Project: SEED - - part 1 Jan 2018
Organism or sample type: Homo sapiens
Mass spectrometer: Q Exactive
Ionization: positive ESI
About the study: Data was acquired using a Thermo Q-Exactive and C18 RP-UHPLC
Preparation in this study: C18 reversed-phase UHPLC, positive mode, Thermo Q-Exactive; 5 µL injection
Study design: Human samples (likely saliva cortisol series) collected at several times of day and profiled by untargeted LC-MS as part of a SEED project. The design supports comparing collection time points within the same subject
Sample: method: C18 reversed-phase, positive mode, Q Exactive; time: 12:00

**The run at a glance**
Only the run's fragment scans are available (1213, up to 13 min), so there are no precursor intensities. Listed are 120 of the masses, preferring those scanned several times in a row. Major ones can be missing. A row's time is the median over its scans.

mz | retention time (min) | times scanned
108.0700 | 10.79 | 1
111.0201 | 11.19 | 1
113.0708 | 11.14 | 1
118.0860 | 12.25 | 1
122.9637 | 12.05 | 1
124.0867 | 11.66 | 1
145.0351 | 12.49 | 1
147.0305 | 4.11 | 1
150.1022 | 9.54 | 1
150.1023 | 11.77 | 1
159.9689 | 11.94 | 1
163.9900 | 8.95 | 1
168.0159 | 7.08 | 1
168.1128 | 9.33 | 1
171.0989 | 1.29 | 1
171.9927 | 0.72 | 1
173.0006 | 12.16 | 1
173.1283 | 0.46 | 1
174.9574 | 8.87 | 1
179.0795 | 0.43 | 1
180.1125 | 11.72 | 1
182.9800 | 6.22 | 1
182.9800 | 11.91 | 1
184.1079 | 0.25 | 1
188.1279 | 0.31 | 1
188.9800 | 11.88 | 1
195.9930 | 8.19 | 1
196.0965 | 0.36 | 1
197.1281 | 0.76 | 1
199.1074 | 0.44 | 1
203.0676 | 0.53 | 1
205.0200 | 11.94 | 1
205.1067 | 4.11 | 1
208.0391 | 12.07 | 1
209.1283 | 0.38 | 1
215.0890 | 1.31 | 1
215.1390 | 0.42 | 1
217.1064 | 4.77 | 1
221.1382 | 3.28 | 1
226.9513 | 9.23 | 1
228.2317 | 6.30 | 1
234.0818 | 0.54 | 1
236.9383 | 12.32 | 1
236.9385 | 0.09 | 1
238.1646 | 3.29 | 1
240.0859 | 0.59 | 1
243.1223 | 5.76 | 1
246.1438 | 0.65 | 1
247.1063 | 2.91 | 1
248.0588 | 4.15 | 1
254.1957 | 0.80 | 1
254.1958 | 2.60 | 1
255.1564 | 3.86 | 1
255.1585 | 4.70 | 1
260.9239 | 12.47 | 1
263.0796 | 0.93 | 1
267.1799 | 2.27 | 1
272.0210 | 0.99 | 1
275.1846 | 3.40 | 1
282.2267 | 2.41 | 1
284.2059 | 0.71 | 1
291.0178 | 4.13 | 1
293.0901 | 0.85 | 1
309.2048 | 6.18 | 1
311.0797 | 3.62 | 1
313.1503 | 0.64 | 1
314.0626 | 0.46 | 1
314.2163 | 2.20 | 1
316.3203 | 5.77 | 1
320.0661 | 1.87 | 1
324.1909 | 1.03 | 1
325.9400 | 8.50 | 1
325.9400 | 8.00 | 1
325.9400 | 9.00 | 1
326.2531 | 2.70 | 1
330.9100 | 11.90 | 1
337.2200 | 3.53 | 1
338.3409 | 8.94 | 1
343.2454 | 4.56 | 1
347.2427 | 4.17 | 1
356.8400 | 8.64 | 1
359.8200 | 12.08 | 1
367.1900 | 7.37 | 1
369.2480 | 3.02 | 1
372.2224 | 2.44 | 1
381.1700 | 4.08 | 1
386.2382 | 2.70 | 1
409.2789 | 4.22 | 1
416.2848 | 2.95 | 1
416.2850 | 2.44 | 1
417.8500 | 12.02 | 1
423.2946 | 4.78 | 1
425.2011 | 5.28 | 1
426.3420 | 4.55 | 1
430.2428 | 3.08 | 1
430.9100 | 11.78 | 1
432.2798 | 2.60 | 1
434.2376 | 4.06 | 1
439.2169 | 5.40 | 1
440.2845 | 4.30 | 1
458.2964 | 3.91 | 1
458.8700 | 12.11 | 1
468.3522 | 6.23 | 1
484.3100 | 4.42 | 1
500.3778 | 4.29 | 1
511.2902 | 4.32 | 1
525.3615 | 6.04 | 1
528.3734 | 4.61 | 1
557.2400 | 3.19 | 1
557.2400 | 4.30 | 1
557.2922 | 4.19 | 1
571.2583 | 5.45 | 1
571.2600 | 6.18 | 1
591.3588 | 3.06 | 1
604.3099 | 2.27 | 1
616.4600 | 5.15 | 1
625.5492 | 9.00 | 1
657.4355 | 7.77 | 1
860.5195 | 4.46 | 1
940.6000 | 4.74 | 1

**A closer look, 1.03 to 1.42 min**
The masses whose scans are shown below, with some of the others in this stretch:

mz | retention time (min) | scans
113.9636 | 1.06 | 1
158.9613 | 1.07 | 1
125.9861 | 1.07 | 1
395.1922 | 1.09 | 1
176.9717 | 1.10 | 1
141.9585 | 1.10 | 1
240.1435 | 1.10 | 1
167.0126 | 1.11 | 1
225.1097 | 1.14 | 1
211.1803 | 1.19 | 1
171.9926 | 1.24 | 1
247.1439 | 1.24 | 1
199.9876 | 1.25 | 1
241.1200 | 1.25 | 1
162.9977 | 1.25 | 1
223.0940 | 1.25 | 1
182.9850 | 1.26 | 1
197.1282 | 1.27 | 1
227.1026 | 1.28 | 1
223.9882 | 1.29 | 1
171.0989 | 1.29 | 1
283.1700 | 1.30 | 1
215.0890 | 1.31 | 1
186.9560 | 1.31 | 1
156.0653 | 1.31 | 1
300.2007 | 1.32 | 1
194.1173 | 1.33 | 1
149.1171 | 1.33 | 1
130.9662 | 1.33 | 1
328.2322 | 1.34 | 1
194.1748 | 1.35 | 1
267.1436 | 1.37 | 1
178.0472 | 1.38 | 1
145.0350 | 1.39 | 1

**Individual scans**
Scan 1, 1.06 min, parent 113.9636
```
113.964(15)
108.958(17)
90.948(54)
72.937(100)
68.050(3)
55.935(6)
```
Likely iron adduct ion: FeC2H4NO+.

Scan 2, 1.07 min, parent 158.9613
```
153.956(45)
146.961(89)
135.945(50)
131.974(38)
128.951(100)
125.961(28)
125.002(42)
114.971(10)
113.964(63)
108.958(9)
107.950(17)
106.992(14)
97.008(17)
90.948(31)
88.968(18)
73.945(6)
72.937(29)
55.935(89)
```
Reads as inorganic or metal-containing ion.

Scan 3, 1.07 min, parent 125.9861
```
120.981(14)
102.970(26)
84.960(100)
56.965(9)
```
Likely calcium adduct ion: CaC3H4NO2+.

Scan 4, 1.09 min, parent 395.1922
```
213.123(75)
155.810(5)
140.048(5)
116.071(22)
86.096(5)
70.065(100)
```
Ion C18H27N4O6+, likely [M+H]+ of C18H26N4O6; structure open. Likely class: Polypeptides.
Possible structures (probability): CC(NC(=O)C1CCC(=O)N1)C(=O)N1CCCC1C(=O)N1CCCC1C(=O)O as [M+H]+ (in silico), p=0.16; CC(NC(=O)C(N)CCC(=O)O)C(=O)N1CCCC1C(=O)N1CCCC1C(=O)O as [M+H-H2O]+ (in silico), p=0.03; none of these, p=0.81
Peak formulas, by exact mass: m/z 70.065 C4H8N+; m/z 86.096 C5H12N+; m/z 116.071 C5H10NO2+; m/z 140.048 C10H6N+; m/z 213.123 C10H17N2O3+

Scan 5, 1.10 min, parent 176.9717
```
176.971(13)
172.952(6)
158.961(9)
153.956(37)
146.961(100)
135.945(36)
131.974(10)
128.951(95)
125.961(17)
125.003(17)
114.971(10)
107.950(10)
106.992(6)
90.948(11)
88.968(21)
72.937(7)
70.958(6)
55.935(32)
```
Reads as inorganic or metal-containing ion.

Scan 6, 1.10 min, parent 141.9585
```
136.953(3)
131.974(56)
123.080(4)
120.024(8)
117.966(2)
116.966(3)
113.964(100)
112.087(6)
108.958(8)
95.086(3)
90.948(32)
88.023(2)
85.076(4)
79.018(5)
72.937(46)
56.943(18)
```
Reads as inorganic or metal-containing ion.

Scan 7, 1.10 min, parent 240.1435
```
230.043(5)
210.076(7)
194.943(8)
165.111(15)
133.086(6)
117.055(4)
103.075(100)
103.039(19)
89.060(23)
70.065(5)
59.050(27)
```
Ion C9H22NO6+, likely [M+NH4]+ of C9H18O6; structure open.
Peak formulas, by exact mass: m/z 59.050 C3H7O+; m/z 89.060 C4H9O2+; m/z 103.039 C4H7O3+; m/z 103.075 C5H11O2+; m/z 117.055 C5H9O3+; m/z 133.086 C6H13O3+; m/z 165.111 C7H17O4+

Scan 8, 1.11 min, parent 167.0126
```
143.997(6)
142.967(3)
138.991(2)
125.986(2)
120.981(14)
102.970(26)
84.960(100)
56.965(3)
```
Reads as inorganic or metal-containing ion.

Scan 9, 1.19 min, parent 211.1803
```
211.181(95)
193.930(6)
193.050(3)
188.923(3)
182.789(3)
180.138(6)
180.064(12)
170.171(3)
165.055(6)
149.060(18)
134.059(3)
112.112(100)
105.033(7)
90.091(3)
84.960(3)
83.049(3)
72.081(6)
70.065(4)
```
Ion C12H23N2O+, likely [M+H]+ of C12H22N2O; structure open.
Peak formulas, by exact mass: m/z 72.081 C4H10N+; m/z 105.033 C7H5O+; m/z 112.112 C7H14N+; m/z 180.138 C11H18NO+; m/z 211.181 C12H23N2O+ precursor

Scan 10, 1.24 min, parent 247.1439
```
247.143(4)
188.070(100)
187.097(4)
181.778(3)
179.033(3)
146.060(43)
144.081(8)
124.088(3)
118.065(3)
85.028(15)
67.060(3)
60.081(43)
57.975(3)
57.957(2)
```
[M+H]+, C14H18N2O2, [O-]C(=O)C(Cc1c[nH]c2ccccc12)[N+](C)(C)C, Hypaphorine [level 2]. (Organic acids and derivatives / Carboxylic acids and derivatives).
Peak formulas, by exact mass: m/z 60.081 C3H10N+ protonated trimethylamine; m/z 118.065 C8H8N+ from *c1c[nH]c2ccccc12; m/z 144.081 C10H10N+; m/z 146.060 C9H8NO+; m/z 188.070 C11H10NO2+; m/z 247.143 C14H19N2O2+ precursor

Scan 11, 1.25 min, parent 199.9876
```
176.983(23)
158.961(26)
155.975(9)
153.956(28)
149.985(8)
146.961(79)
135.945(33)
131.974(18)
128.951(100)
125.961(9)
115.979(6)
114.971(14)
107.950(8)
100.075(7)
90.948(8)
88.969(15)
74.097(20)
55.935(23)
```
Reads as inorganic or metal-containing ion.

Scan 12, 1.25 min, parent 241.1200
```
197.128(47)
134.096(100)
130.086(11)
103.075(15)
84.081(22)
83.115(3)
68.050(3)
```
Fragments with one fitting formula: 134.096 C9H12N+, 130.086 C6H12NO2+, 103.075 C5H11O2+, 84.081 C5H10N+. Commonly read as 84.081 (lysine or pipecolate immonium), though other structures fit.

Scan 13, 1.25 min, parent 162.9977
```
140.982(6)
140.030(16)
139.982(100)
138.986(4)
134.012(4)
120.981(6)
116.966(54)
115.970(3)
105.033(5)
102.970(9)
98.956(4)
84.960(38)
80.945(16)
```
Reads as inorganic or metal-containing ion. This scan alone may not settle the call.

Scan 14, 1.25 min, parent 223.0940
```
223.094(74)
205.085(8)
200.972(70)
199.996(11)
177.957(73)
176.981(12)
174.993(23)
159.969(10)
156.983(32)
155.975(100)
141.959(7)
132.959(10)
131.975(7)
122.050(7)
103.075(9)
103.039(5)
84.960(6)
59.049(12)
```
Ion formula C10H16NaO4+; adduct and structure open. Another ion of the same compound would help confirm this. Much of the strong signal is not assigned to this ion.

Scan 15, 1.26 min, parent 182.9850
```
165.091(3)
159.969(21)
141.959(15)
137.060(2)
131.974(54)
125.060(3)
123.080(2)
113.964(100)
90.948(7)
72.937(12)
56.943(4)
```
Reads as inorganic or metal-containing ion.

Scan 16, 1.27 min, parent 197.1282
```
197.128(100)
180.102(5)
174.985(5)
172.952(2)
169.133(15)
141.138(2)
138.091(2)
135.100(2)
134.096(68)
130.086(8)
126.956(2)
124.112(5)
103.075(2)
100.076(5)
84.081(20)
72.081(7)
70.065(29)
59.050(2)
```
Ion formula C10H17N2O2+; adduct and structure open. Likely class: Carboxylic acids and derivatives.
Peak formulas, by exact mass: m/z 70.065 C4H8N+; m/z 72.081 C4H10N+; m/z 84.081 C5H10N+; m/z 100.076 C5H10NO+; m/z 124.112 C8H14N+; m/z 130.086 C6H12NO2+; m/z 134.096 C9H12N+; m/z 169.133 C9H17N2O+; m/z 180.102 C10H14NO2+; m/z 197.128 C10H17N2O2+ precursor

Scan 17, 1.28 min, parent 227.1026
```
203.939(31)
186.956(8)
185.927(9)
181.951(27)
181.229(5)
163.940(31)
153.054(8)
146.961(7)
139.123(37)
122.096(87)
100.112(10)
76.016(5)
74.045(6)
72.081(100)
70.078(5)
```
Ion C10H15N2O4+, likely [M+H]+ of C10H14N2O4; structure open.
Peak formulas, by exact mass: m/z 72.081 C4H10N+; m/z 122.096 C8H12N+; m/z 139.123 C8H15N2+; m/z 153.054 C8H9O3+

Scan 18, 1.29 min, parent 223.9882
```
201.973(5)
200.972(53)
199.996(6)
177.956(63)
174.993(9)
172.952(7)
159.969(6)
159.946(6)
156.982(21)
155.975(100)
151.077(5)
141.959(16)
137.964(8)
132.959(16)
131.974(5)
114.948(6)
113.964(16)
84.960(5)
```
Reads as inorganic or metal-containing ion.

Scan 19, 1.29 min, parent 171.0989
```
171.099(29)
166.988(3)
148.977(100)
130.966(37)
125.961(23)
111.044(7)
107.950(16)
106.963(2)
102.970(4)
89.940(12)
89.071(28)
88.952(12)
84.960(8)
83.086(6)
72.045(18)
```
Ion formula C7H16NaO3+; adduct and structure open. Another ion of the same compound would help confirm this. Much of the strong signal is not assigned to this ion.

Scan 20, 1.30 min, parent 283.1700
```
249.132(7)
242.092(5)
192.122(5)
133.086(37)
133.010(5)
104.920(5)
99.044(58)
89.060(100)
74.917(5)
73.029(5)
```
Fragments with one fitting formula: 133.086 C6H13O3+, 99.044 C5H7O2+, 89.060 C4H9O2+, 73.029 C3H5O2+. Commonly read as 133.086 (polyethylene glycol unit), 89.060 (polyethylene glycol unit), though other structures fit.

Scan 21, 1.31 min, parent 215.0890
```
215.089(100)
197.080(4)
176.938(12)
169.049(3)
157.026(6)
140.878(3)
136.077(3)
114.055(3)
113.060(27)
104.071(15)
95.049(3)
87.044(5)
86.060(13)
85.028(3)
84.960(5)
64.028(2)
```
Ion formula probably C8H16NaO5+. Another ion of the same compound would help confirm this.

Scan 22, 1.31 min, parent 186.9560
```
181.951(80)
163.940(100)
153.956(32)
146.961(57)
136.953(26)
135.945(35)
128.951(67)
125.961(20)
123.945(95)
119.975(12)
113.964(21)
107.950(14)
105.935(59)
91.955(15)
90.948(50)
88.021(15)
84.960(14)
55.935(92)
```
Reads as inorganic or metal-containing ion.

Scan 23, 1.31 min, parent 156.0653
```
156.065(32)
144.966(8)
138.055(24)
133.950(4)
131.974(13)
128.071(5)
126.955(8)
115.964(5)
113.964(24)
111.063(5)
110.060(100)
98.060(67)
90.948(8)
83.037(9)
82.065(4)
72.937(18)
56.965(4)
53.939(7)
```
Ion C7H10NO3+, likely [M+H]+ of C7H9NO3; structure open.
Peak formulas, by exact mass: m/z 98.060 C5H8NO+; m/z 110.060 C6H8NO+; m/z 128.071 C6H10NO2+; m/z 138.055 C7H8NO2+; m/z 156.065 C7H10NO3+ precursor

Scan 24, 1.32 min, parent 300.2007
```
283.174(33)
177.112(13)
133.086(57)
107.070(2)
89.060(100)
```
Tentatively Hexaethylene glycol, OCCOCCOCCOCCOCCOCCO (C12H26O7, [M+NH4]+). Likely class: Organooxygen compounds.
Possible structures for C12H26O7 [M+NH4]+ (probability): Hexaethylene glycol, OCCOCCOCCOCCOCCOCCO, p=0.53; none of these, p=0.47
Peak formulas, by exact mass: m/z 89.060 C4H9O2+; m/z 133.086 C6H13O3+; m/z 283.174 C12H27O7+

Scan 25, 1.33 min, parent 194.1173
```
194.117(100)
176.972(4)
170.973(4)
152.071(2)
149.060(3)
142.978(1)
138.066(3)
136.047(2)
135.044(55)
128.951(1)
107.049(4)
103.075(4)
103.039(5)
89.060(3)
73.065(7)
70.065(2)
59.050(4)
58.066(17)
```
Tentatively (4-carboxyphenyl)methyl-trimethylazanium, C[N+](C)(C)Cc1ccc(C(=O)O)cc1 (C11H16NO2, [M]+).
Possible structures for C11H16NO2 [M]+ (probability): (4-carboxyphenyl)methyl-trimethylazanium, C[N+](C)(C)Cc1ccc(C(=O)O)cc1, p=0.54; (3-carboxyphenyl)methyl-trimethylazanium, C[N+](C)(C)Cc1cccc(C(=O)O)c1, p=0.06; none of these, p=0.40
Peak formulas, by exact mass: m/z 58.066 C3H8N+; m/z 59.050 C3H7O+; m/z 73.065 C4H9O+; m/z 103.075 C5H11O2+; m/z 107.049 C7H7O+; m/z 135.044 C8H7O2+; m/z 149.060 C9H9O2+; m/z 194.117 C11H16NO2+ precursor

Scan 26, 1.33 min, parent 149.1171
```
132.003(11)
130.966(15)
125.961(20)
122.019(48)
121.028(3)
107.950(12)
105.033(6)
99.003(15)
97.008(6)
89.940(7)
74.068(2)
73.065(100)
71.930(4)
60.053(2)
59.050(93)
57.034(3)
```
Ion C7H17O3+, likely [M+H]+ of C7H16O3; structure open. Likely class: Organooxygen compounds.
Peak formulas, by exact mass: m/z 59.050 C3H7O+; m/z 73.065 C4H9O+

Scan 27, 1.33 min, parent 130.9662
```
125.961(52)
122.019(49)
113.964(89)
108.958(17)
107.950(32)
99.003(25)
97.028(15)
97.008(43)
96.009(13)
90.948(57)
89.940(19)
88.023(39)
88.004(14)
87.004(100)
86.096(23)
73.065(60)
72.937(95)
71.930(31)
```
Likely iron adduct ion: FeC2H5NO2+.

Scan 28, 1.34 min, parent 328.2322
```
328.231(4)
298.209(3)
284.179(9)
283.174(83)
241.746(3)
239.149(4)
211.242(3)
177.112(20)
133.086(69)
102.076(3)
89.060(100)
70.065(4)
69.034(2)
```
Tentatively CCOCCOCCOCCOCCOCCOCCO (C14H30O7, [M+NH4]+). Likely class: Organooxygen compounds.
Possible structures for C14H30O7 [M+NH4]+ (probability): CCOCCOCCOCCOCCOCCOCCO, p=0.63; none of these, p=0.37
Peak formulas, by exact mass: m/z 89.060 C4H9O2+; m/z 133.086 C6H13O3+; m/z 177.112 C8H17O4+; m/z 283.174 C12H27O7+; m/z 328.231 C14H34NO7+ precursor

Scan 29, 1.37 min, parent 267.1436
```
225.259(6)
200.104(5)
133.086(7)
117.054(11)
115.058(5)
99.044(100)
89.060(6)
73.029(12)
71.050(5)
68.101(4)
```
Ion C11H23O7+, likely [M+H]+ of C11H22O7; structure open.
Possible structures for C11H22O7 [M+H]+ (probability): O=C(O)CCOCCOCCOCCOCCO (in silico), p=0.04; O=C(CCO)OCCOCCOCCOCCO (in silico), p=0.03; O=C(CCOCCO)OCCOCCOCCO (in silico), p=0.03; none of these, p=0.90
Peak formulas, by exact mass: m/z 71.050 C4H7O+; m/z 73.029 C3H5O2+; m/z 89.060 C4H9O2+; m/z 99.044 C5H7O2+; m/z 117.054 C5H9O3+; m/z 133.086 C6H13O3+

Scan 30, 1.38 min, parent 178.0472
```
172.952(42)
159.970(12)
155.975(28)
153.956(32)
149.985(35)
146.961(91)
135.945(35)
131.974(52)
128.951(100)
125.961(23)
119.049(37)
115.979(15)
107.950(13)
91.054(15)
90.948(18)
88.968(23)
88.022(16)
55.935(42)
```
Elutes with scan 23, and together they fit one molecule, C7H9NO3, as [M+H]+ there and [M+Na]+ here. So this ion is probably C7H9NNaO3+.

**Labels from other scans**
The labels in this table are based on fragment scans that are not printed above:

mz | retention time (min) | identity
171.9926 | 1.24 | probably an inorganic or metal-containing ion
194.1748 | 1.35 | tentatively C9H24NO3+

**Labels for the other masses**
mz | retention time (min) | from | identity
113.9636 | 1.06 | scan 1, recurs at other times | probably an iron adduct ion (perhaps background, or a peak's tail)
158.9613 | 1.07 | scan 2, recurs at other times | probably an inorganic or metal-containing ion (perhaps background, or a peak's tail)
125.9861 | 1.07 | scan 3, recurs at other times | probably a calcium adduct ion (perhaps background, or a peak's tail)
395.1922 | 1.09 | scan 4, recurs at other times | probably C18H26N4O6 [M+H]+ (perhaps background, or a peak's tail)
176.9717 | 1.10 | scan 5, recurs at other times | probably an inorganic or metal-containing ion (perhaps background, or a peak's tail)
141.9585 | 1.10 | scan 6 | probably an inorganic or metal-containing ion
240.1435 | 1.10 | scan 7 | probably C9H18O6 [M+NH4]+
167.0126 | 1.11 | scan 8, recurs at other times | probably an inorganic or metal-containing ion (perhaps background, or a peak's tail)
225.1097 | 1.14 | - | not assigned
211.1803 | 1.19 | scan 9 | probably C12H22N2O [M+H]+
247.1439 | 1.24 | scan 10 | putatively Hypaphorine, C14H18N2O2 [M+H]+
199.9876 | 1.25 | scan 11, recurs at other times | probably an inorganic or metal-containing ion (perhaps background, or a peak's tail)
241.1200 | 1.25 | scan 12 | not assigned
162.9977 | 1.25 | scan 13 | probably an inorganic or metal-containing ion
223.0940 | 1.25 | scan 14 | probably C10H16NaO4+ (the spectrum may be mixed)
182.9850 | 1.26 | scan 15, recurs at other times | probably an inorganic or metal-containing ion (perhaps background, or a peak's tail)
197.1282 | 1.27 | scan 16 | C10H17N2O2+
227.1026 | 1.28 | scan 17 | probably C10H14N2O4 [M+H]+
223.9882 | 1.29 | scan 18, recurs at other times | probably an inorganic or metal-containing ion (perhaps background, or a peak's tail)
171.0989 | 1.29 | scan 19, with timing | probably [M+Na]+ of the molecule that gives 149.1171 (C7H16O3)
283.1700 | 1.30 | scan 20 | not assigned
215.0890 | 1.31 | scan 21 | tentatively C8H16NaO5+
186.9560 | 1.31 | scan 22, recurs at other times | probably an inorganic or metal-containing ion (perhaps background, or a peak's tail)
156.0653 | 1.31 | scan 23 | probably C7H9NO3 [M+H]+
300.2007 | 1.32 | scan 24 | tentatively Hexaethylene glycol, C12H26O7 [M+NH4]+, usually a lab contaminant
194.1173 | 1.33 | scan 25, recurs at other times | tentatively (4-carboxyphenyl)methyl-trimethylazanium, C11H16NO2 [M]+, usually a lab contaminant (perhaps background, or a peak's tail)
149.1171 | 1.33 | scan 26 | probably C7H16O3 [M+H]+
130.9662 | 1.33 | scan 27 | probably an iron adduct ion
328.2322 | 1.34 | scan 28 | tentatively CCOCCOCCOCCOCCOCCOCCO, C14H30O7 [M+NH4]+, usually a lab contaminant
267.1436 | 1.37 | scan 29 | probably C11H22O7 [M+H]+
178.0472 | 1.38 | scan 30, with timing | probably [M+Na]+ of the molecule that gives 156.0653 (C7H9NO3)
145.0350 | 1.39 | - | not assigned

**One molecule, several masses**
- At 1.31 min, 2 masses probably come from one molecule, C7H9NO3: 156.0653 [M+H]+ and 178.0472 [M+Na]+.
- At 1.33 min, 2 masses probably come from one molecule, C7H16O3: 149.1171 [M+H]+ and 171.0989 [M+Na]+.